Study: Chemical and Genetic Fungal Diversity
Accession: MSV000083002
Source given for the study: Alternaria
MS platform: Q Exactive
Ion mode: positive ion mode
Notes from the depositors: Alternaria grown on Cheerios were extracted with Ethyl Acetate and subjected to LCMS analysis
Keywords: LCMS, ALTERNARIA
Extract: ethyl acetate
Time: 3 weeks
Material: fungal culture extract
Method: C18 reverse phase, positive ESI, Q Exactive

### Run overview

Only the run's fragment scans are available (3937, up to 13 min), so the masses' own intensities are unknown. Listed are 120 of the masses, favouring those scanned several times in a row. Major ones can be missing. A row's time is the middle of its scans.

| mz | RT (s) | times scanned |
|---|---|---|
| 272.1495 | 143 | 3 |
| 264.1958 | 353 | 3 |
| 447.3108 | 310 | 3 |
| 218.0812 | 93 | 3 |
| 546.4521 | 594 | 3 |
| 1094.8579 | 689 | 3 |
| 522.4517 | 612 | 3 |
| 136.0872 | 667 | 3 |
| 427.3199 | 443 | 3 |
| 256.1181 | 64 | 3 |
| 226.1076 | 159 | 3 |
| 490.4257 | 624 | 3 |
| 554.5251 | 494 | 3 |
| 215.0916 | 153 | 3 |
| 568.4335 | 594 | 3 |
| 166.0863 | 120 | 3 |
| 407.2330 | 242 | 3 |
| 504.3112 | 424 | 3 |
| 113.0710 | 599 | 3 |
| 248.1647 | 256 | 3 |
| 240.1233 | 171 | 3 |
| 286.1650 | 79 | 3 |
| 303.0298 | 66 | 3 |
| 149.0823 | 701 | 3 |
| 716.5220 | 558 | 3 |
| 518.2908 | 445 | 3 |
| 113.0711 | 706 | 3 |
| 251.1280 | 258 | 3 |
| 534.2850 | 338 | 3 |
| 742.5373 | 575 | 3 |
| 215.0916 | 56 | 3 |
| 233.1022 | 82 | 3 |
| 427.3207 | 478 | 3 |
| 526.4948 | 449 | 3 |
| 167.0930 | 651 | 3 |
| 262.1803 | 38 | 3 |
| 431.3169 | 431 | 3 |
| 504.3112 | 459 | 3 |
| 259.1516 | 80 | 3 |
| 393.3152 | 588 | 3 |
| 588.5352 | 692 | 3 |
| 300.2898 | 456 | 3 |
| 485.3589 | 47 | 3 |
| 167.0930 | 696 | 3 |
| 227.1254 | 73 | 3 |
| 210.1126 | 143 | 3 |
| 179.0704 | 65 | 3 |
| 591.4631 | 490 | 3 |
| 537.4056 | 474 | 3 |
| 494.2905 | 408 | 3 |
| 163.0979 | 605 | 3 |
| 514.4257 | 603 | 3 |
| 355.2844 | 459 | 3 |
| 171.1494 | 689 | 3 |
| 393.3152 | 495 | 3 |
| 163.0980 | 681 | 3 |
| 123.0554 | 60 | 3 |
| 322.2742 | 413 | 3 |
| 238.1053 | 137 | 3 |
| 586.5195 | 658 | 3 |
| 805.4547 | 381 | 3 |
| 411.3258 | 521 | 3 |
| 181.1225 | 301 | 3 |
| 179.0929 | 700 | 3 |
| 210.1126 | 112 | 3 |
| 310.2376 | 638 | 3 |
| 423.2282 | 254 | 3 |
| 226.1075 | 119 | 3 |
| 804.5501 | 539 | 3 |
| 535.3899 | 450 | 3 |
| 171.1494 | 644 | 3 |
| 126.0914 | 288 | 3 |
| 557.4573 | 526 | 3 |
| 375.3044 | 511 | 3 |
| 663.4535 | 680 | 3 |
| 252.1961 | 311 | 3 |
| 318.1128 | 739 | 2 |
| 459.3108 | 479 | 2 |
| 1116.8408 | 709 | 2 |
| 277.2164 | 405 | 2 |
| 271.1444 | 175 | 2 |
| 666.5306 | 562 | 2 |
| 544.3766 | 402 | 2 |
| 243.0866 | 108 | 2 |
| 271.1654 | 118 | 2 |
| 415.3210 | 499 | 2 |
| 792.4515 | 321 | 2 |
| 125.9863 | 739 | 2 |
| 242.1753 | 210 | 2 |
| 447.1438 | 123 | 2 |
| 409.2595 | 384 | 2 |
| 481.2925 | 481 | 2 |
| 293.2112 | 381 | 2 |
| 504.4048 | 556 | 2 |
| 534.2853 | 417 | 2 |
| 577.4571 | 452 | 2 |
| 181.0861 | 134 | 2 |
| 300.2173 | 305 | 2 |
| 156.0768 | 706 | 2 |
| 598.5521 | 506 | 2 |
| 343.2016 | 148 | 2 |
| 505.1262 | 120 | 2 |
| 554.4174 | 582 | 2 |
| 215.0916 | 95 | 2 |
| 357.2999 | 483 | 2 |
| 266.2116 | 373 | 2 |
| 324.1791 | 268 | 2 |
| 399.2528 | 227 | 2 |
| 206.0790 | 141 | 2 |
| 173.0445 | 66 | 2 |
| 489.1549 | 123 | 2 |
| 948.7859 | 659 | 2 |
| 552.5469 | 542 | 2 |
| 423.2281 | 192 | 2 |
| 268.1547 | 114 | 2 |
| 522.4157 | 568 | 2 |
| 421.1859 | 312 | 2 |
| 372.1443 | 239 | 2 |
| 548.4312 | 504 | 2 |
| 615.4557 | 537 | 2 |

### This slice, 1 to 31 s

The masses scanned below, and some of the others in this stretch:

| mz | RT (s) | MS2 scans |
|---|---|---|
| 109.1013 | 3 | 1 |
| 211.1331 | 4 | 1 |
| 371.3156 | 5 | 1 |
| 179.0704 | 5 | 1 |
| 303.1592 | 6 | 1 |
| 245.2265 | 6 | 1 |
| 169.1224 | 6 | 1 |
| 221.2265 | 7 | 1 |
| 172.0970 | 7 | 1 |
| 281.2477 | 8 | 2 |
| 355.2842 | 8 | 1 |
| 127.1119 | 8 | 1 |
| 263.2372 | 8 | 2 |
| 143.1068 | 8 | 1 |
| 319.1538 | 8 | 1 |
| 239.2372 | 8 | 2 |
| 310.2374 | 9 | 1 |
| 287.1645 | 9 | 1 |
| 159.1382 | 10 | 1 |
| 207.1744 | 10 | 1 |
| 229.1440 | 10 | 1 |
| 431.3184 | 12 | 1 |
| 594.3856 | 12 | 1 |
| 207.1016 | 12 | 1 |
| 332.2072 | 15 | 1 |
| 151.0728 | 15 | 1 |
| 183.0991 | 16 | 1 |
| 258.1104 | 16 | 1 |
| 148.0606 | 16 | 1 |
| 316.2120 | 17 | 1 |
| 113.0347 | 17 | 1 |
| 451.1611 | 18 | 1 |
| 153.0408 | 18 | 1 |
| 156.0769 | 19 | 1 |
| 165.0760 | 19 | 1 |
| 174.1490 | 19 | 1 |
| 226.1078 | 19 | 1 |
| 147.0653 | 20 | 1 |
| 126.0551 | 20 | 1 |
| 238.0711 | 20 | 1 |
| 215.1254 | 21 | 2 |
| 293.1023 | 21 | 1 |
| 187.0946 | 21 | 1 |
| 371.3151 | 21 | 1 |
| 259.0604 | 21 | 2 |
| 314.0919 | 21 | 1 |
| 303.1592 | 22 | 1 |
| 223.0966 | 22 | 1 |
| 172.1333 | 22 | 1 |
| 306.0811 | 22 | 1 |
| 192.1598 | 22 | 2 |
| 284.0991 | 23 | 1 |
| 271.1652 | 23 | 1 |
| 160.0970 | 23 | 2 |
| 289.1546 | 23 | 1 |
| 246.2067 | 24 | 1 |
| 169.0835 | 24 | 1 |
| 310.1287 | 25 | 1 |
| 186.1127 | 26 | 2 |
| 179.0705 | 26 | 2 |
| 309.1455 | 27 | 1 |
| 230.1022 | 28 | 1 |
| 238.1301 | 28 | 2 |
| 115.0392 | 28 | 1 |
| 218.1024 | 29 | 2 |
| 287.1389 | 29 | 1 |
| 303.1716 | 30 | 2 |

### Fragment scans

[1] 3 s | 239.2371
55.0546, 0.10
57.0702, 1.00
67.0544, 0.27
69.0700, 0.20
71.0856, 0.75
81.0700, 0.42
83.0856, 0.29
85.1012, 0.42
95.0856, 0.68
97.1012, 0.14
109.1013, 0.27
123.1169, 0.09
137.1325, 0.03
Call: Ion formula C16H31O+; adduct and structure open. Likely class: Fatty Acyls.

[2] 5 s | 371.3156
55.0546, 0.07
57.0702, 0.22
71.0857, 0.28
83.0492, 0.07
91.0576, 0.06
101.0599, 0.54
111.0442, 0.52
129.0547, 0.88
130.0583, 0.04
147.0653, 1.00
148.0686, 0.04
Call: C22H42O4, seen as [M+H]+. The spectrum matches Di(2-ethylhexyl) adipate, CCCCC(CC)COC(=O)CCCCC(=O)OCC(CC)CCCC (MSI level 2). (Lipids and lipid-like molecules / Fatty Acyls)

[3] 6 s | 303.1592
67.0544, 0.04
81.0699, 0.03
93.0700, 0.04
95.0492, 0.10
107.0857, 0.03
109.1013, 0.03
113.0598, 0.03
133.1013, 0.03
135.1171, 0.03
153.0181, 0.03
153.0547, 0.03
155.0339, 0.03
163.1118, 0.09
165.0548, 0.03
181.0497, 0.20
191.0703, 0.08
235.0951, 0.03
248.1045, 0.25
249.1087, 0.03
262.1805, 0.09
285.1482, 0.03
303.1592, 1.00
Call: Ion formula C18H23O4+; adduct and structure open.

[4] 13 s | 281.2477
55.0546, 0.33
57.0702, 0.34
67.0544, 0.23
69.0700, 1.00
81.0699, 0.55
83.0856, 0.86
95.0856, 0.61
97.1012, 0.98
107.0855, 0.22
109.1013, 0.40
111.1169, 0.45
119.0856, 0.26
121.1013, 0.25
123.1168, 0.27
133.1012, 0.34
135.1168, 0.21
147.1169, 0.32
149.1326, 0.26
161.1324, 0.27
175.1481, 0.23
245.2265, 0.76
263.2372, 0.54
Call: Ion formula C18H33O2+; adduct and structure open. Likely class: Fatty Acyls.

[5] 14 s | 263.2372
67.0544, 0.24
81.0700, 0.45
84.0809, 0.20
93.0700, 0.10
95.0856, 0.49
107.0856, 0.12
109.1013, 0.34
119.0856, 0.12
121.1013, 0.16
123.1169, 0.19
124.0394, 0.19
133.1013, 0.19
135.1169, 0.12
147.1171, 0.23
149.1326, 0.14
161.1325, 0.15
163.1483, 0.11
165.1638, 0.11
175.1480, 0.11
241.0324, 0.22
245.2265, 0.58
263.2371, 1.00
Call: Neutral losses: H2O to 245.2265. Low-mass fragments fit 147.1171 C11H15+, 109.1013 C8H13+, 95.0856 C7H11+, 81.0700 C6H9+, 67.0544 C5H7+. No formula scored well. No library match.

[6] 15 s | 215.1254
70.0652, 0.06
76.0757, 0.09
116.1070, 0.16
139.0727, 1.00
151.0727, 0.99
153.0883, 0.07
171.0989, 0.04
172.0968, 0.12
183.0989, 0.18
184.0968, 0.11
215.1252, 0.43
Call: Neutral losses: CH4O to 183.0989. [M+H]+ of C7H14N6O2; best candidate, uncertain: 2-N,4-N-bis(methoxymethyl)-1,3,5-triazine-2,4,6-triamine, COCNc1nc(N)nc(NCOC)n1. Likely class: Triazines.
Possible structures for C7H14N6O2 [M+H]+ (probability): 2-N,4-N-bis(methoxymethyl)-1,3,5-triazine-2,4,6-triamine, COCNc1nc(N)nc(NCOC)n1 0.67; 2-N,2-N-bis(methoxymethyl)-1,3,5-triazine-2,4,6-triamine, COCN(COC)c1nc(N)nc(N)n1 0.10; not listed 0.23

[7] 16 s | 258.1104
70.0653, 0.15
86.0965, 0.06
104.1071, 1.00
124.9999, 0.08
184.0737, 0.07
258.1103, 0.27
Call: C8H21NO6P, seen as [M]+. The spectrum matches Glycero-3-phosphocholine, C[N+](C)(C)CCOP(=O)(O)OCC(O)CO (MSI level 2). Regioisomers cannot be ruled out by MS2. Compound class: Lipids and lipid-like molecules / Glycerophospholipids.

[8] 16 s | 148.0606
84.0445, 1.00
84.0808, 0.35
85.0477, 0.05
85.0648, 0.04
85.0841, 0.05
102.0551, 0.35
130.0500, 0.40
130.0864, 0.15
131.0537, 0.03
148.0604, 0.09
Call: C5H9NO4, seen as [M+H]+; assigned to glutamic acid, NC(CCC(=O)O)C(=O)O. Likely class: Carboxylic acids and derivatives.
Possible structures for C5H9NO4 [M+H]+ (probability): glutamic acid, NC(CCC(=O)O)C(=O)O 0.98; not listed 0.02

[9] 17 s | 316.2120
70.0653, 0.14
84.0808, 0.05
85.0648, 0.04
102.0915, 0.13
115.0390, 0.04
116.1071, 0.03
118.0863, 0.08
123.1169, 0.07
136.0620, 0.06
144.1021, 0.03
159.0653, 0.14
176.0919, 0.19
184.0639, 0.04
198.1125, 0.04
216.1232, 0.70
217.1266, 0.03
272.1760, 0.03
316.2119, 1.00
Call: [M+H]+ of C16H29NO5; best candidate, uncertain: COC(=O)CCC(=O)OCCN1C(C)(C)CC(O)CC1(C)C.
Possible structures for C16H29NO5 [M+H]+ (probability): COC(=O)CCC(=O)OCCN1C(C)(C)CC(O)CC1(C)C 0.62; C=C(CC(=O)OC)OOCCN1C(C)(C)CC(O)CC1(C)C 0.06; COC(=O)CCC(=O)OCCN1C(C)(C)CCC(O)C1(C)C 0.03; not listed 0.29

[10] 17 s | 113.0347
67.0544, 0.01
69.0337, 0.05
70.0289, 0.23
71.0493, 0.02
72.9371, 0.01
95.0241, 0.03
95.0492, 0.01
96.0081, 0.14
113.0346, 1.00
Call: Neutral formula C4H4N2O2 ([M+H]+); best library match Uracil, SMILES O=c1cc[nH]c(=O)[nH]1. Belongs to Organoheterocyclic compounds / Diazines.

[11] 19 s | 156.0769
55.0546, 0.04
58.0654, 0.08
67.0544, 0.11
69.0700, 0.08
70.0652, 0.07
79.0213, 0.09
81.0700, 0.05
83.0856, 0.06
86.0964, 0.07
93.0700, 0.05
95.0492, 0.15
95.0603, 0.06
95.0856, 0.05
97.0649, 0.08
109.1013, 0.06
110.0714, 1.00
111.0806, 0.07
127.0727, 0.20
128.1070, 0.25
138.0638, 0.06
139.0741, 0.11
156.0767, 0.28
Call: Likely formula C6H9N3O2 ([M+H]+, ion C6H10N3O2+).
Possible structures for C6H9N3O2 [M+H]+ (probability): histidine, NC(Cc1c[nH]cn1)C(=O)O 0.47; not listed 0.53

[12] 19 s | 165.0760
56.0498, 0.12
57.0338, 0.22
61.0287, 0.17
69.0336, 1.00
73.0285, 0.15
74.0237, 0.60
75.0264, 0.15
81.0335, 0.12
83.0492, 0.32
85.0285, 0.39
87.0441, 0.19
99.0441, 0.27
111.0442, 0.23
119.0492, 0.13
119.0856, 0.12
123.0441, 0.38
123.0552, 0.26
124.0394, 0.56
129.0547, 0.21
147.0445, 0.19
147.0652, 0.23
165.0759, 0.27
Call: Ion formula C6H13O5+; adduct and structure open.
Possible structures (probability): Mannitol, OCC(O)C(O)C(O)C(O)CO as [M+H-H2O]+ 0.09; 1,5-anhydro-glucitol, OCC1OCC(O)C(O)C1O as [M+H]+ 0.09; 2-[(1R)-1,2-dihydroxyethyl]oxolane-3,4-diol, OCC(O)C1OCC(O)C1O as [M+H]+ 0.07; 3,4,5-trihydroxy-2-(hydroxymethyl)pentanal, O=CC(CO)C(O)C(O)CO as [M+H]+ 0.05; not listed 0.70

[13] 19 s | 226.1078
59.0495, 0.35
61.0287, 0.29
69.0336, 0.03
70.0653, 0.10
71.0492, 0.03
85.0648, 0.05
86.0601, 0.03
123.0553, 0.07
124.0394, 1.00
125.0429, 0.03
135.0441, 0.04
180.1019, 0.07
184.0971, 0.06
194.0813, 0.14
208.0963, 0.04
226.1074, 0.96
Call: Likely formula C11H15NO4 ([M+H]+, ion C11H16NO4+).

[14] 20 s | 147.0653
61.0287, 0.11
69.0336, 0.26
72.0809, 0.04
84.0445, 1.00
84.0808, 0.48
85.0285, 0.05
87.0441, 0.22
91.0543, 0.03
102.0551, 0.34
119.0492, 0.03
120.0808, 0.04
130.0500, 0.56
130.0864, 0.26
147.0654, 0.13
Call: Neutral losses: C2H4O2 to 87.0441. Low-mass fragments fit 102.0551 C4H8NO2+, 87.0441 C4H7O2+, 84.0808 C5H10N+, 84.0445 C4H6NO+, 69.0336 C4H5O+. No formula scored well. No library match.

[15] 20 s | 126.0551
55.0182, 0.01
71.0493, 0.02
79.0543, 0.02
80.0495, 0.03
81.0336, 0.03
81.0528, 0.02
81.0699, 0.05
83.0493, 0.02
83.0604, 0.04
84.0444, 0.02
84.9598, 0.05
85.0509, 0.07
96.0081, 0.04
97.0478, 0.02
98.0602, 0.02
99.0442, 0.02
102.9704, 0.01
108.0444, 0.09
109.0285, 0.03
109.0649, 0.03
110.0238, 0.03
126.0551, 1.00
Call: Neutral losses: NH3 to 109.0285, H2O to 108.0444, CH3NO to 81.0336, CH2O2 to 80.0495. Likely formula C6H7NO2 ([M+H]+, ion C6H8NO2+).

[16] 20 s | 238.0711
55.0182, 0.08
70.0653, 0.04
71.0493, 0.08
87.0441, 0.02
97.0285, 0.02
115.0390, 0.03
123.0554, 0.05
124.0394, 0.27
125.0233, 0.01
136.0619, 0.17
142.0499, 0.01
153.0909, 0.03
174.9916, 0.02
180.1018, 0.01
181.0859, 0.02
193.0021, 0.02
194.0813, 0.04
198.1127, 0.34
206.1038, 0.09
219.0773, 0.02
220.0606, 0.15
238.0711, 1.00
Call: Neutral losses: H2O to 220.0606, CO2 to 194.0813. Low-mass fragments fit 136.0619 C5H6N5+, 124.0394 C6H6NO2+, 71.0493 C4H7O+, 70.0653 C4H8N+, 55.0182 C3H3O+. No formula scored well. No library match.

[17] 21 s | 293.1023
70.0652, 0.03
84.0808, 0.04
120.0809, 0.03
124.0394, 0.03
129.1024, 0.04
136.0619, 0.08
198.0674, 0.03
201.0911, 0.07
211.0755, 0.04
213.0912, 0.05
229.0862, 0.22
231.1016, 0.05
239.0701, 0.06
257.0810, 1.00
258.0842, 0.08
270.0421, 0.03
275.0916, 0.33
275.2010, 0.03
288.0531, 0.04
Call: Level 3: C15H16O6 | [M+H]+ | Altenuene or isomer | COc1cc(O)c2c(c1)C1=CC(O)C(O)CC1(C)OC2=O. (Benzopyrans)

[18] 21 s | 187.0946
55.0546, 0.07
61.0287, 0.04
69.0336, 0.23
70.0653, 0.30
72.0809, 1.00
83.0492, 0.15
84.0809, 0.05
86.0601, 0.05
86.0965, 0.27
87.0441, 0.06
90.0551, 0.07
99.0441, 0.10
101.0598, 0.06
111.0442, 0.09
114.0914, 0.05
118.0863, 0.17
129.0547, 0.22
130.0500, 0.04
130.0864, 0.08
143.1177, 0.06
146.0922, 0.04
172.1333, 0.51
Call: Low-mass fragments fit 129.0547 C6H9O3+, 118.0863 C5H12NO2+, 99.0441 C5H7O2+, 83.0492 C5H7O+, 70.0653 C4H8N+. No formula scored well. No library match.

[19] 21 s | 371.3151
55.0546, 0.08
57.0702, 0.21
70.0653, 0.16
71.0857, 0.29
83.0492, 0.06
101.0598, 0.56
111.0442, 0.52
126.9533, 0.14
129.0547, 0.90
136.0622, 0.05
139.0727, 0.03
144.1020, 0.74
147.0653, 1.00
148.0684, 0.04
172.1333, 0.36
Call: Low-mass fragments fit 147.0653 C6H11O4+, 144.1020 C7H14NO2+, 129.0547 C6H9O3+, 111.0442 C6H7O2+, 101.0598 C5H9O2+. No formula scored well. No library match.

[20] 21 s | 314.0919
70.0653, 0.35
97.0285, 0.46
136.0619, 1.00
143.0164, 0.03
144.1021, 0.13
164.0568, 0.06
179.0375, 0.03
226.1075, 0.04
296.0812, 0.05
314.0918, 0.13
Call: [M+H]+ of C11H15N5O4S; best candidate, uncertain: 5'-Deoxy-5'-(methylsulfinyl)adenosine, C[S+]([O-])CC1OC(n2cnc3c(N)ncnc32)C(O)C1O. Likely class: 5'-deoxyribonucleosides.
Possible structures for C11H15N5O4S [M+H]+ (probability): 5'-Deoxy-5'-(methylsulfinyl)adenosine, C[S+]([O-])CC1OC(n2cnc3c(N)ncnc32)C(O)C1O 0.69; not listed 0.31

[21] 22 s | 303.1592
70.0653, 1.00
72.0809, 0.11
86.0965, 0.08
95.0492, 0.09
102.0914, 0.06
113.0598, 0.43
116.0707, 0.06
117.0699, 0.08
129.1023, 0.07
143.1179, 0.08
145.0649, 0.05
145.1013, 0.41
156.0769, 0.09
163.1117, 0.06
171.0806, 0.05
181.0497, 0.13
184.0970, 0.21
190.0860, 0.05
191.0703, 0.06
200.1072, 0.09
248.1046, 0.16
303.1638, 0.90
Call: Low-mass fragments fit 156.0769 C6H10N3O2+, 145.1013 C11H13+, 113.0598 C6H9O2+, 72.0809 C4H10N+, 70.0653 C4H8N+. No formula scored well. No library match.

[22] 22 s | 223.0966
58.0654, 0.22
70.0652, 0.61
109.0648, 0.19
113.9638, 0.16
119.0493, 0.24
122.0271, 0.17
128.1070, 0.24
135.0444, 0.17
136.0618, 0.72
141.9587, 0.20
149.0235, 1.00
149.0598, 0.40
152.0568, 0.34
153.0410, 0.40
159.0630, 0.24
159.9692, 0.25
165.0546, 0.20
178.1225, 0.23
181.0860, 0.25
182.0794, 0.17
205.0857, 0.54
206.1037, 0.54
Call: Neutral losses: H2O to 205.0857, C2H2O to 181.0860. Low-mass fragments fit 109.0648 C7H9O+, 70.0652 C4H8N+, 58.0654 C3H8N+. No formula scored well. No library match.

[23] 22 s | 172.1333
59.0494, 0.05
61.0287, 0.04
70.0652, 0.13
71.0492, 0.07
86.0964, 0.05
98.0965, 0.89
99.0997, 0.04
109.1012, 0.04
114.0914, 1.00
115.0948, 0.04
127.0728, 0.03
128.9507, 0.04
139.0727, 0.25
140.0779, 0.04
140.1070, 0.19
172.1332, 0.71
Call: Ion formula probably C9H18NO2+.

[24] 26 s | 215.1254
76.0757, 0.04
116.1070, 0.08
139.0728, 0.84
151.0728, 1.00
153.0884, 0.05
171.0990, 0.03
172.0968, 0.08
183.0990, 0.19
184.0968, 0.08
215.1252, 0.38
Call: Neutral losses: CH4O to 183.0990. [M+H]+ of C7H14N6O2; best candidate, uncertain: 2-N,4-N-bis(methoxymethyl)-1,3,5-triazine-2,4,6-triamine, COCNc1nc(N)nc(NCOC)n1. Likely class: Triazines.
Possible structures for C7H14N6O2 [M+H]+ (probability): 2-N,4-N-bis(methoxymethyl)-1,3,5-triazine-2,4,6-triamine, COCNc1nc(N)nc(NCOC)n1 0.67; 2-N,2-N-bis(methoxymethyl)-1,3,5-triazine-2,4,6-triamine, COCN(COC)c1nc(N)nc(N)n1 0.10; not listed 0.23

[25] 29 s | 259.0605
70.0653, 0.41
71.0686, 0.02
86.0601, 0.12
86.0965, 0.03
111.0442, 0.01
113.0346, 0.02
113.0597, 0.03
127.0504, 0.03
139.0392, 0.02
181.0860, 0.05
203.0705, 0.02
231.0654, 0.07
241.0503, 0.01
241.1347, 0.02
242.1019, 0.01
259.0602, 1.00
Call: Neutral losses: CO to 231.0654. Low-mass fragments fit 127.0504 C5H7N2O2+, 113.0346 C4H5N2O2+, 86.0601 C4H8NO+, 70.0653 C4H8N+. No formula scored well. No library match.

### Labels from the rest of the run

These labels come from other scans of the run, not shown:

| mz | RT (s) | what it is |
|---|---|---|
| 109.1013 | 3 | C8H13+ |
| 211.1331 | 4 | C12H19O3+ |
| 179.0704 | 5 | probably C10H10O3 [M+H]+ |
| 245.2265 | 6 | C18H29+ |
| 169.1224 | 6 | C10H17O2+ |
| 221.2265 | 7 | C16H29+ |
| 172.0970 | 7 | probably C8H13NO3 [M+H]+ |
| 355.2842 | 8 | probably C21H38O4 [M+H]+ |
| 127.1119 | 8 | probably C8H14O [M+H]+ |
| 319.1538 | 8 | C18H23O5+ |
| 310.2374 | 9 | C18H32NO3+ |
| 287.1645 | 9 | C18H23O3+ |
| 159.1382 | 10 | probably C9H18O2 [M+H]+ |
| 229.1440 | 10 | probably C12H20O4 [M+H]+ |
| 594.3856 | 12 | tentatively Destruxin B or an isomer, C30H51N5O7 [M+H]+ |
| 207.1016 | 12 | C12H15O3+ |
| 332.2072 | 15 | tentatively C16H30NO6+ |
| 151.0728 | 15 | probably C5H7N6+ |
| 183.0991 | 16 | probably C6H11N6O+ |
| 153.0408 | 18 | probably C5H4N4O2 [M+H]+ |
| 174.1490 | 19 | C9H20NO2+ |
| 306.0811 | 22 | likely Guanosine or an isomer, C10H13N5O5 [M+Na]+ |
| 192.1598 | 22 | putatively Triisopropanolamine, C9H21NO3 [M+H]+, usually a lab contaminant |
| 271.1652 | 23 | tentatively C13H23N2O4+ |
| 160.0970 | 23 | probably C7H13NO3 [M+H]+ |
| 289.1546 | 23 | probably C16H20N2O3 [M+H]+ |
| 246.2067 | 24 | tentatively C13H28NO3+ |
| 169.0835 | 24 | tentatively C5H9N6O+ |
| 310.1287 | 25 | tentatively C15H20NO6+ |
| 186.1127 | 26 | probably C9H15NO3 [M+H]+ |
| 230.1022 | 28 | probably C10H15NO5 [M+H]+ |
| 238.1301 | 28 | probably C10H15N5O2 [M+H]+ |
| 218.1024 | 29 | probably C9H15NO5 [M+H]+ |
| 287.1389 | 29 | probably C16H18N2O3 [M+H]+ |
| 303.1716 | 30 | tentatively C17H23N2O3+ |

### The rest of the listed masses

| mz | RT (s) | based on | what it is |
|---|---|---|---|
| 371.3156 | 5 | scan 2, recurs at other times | putatively Di(2-ethylhexyl) adipate, C22H42O4 [M+H]+, usually a lab contaminant (perhaps background, or a peak's tail) |
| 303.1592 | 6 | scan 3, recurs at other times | C18H23O4+ (perhaps background, or a peak's tail) |
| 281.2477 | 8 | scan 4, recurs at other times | C18H33O2+ (perhaps background, or a peak's tail) |
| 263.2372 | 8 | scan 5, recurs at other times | not assigned (perhaps background, or a peak's tail) |
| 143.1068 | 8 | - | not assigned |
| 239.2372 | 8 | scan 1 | C16H31O+ |
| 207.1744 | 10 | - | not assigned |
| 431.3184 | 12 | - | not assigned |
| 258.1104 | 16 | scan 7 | putatively Glycero-3-phosphocholine, C8H21NO6P [M]+ |
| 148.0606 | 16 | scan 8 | glutamic acid, C5H9NO4 [M+H]+ |
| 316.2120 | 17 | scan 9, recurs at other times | tentatively COC(=O)CCC(=O)OCCN1C(C)(C)CC(O)CC1(C)C, C16H29NO5 [M+H]+, usually a lab contaminant (perhaps background, or a peak's tail) |
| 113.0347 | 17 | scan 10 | putatively Uracil, C4H4N2O2 [M+H]+ |
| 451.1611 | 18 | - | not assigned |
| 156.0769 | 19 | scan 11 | probably C6H9N3O2 [M+H]+ |
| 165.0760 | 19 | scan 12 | C6H13O5+ |
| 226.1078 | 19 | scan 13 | probably C11H15NO4 [M+H]+ |
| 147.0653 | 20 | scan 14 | not assigned |
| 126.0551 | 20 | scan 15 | probably C6H7NO2 [M+H]+ |
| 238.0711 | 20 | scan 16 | not assigned |
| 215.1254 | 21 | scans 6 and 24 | tentatively 2-N,4-N-bis(methoxymethyl)-1,3,5-triazine-2,4,6-triamine, C7H14N6O2 [M+H]+, usually a lab contaminant |
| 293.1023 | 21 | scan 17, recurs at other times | tentatively Altenuene or an isomer, C15H16O6 [M+H]+ (perhaps background, or a peak's tail) |
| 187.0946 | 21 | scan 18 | not assigned |
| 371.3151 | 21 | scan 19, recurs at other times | not assigned (perhaps background, or a peak's tail) |
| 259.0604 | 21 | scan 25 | not assigned |
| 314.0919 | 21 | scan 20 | tentatively 5'-Deoxy-5'-(methylsulfinyl)adenosine, C11H15N5O4S [M+H]+ |
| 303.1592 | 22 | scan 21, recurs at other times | not assigned (perhaps background, or a peak's tail) |
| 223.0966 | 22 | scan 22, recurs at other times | not assigned (perhaps background, or a peak's tail) |
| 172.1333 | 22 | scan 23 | tentatively C9H18NO2+ |
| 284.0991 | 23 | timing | probably [M+H]+ of the molecule that gives 306.0811 (likely Guanosine or an isomer) |
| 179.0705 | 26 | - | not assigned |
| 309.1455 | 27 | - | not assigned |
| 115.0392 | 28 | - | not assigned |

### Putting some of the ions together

- At 22 s, 2 masses probably come from one molecule, likely Guanosine or an isomer (C10H13N5O5): 306.0811 [M+Na]+ and 284.0991 [M+H]+.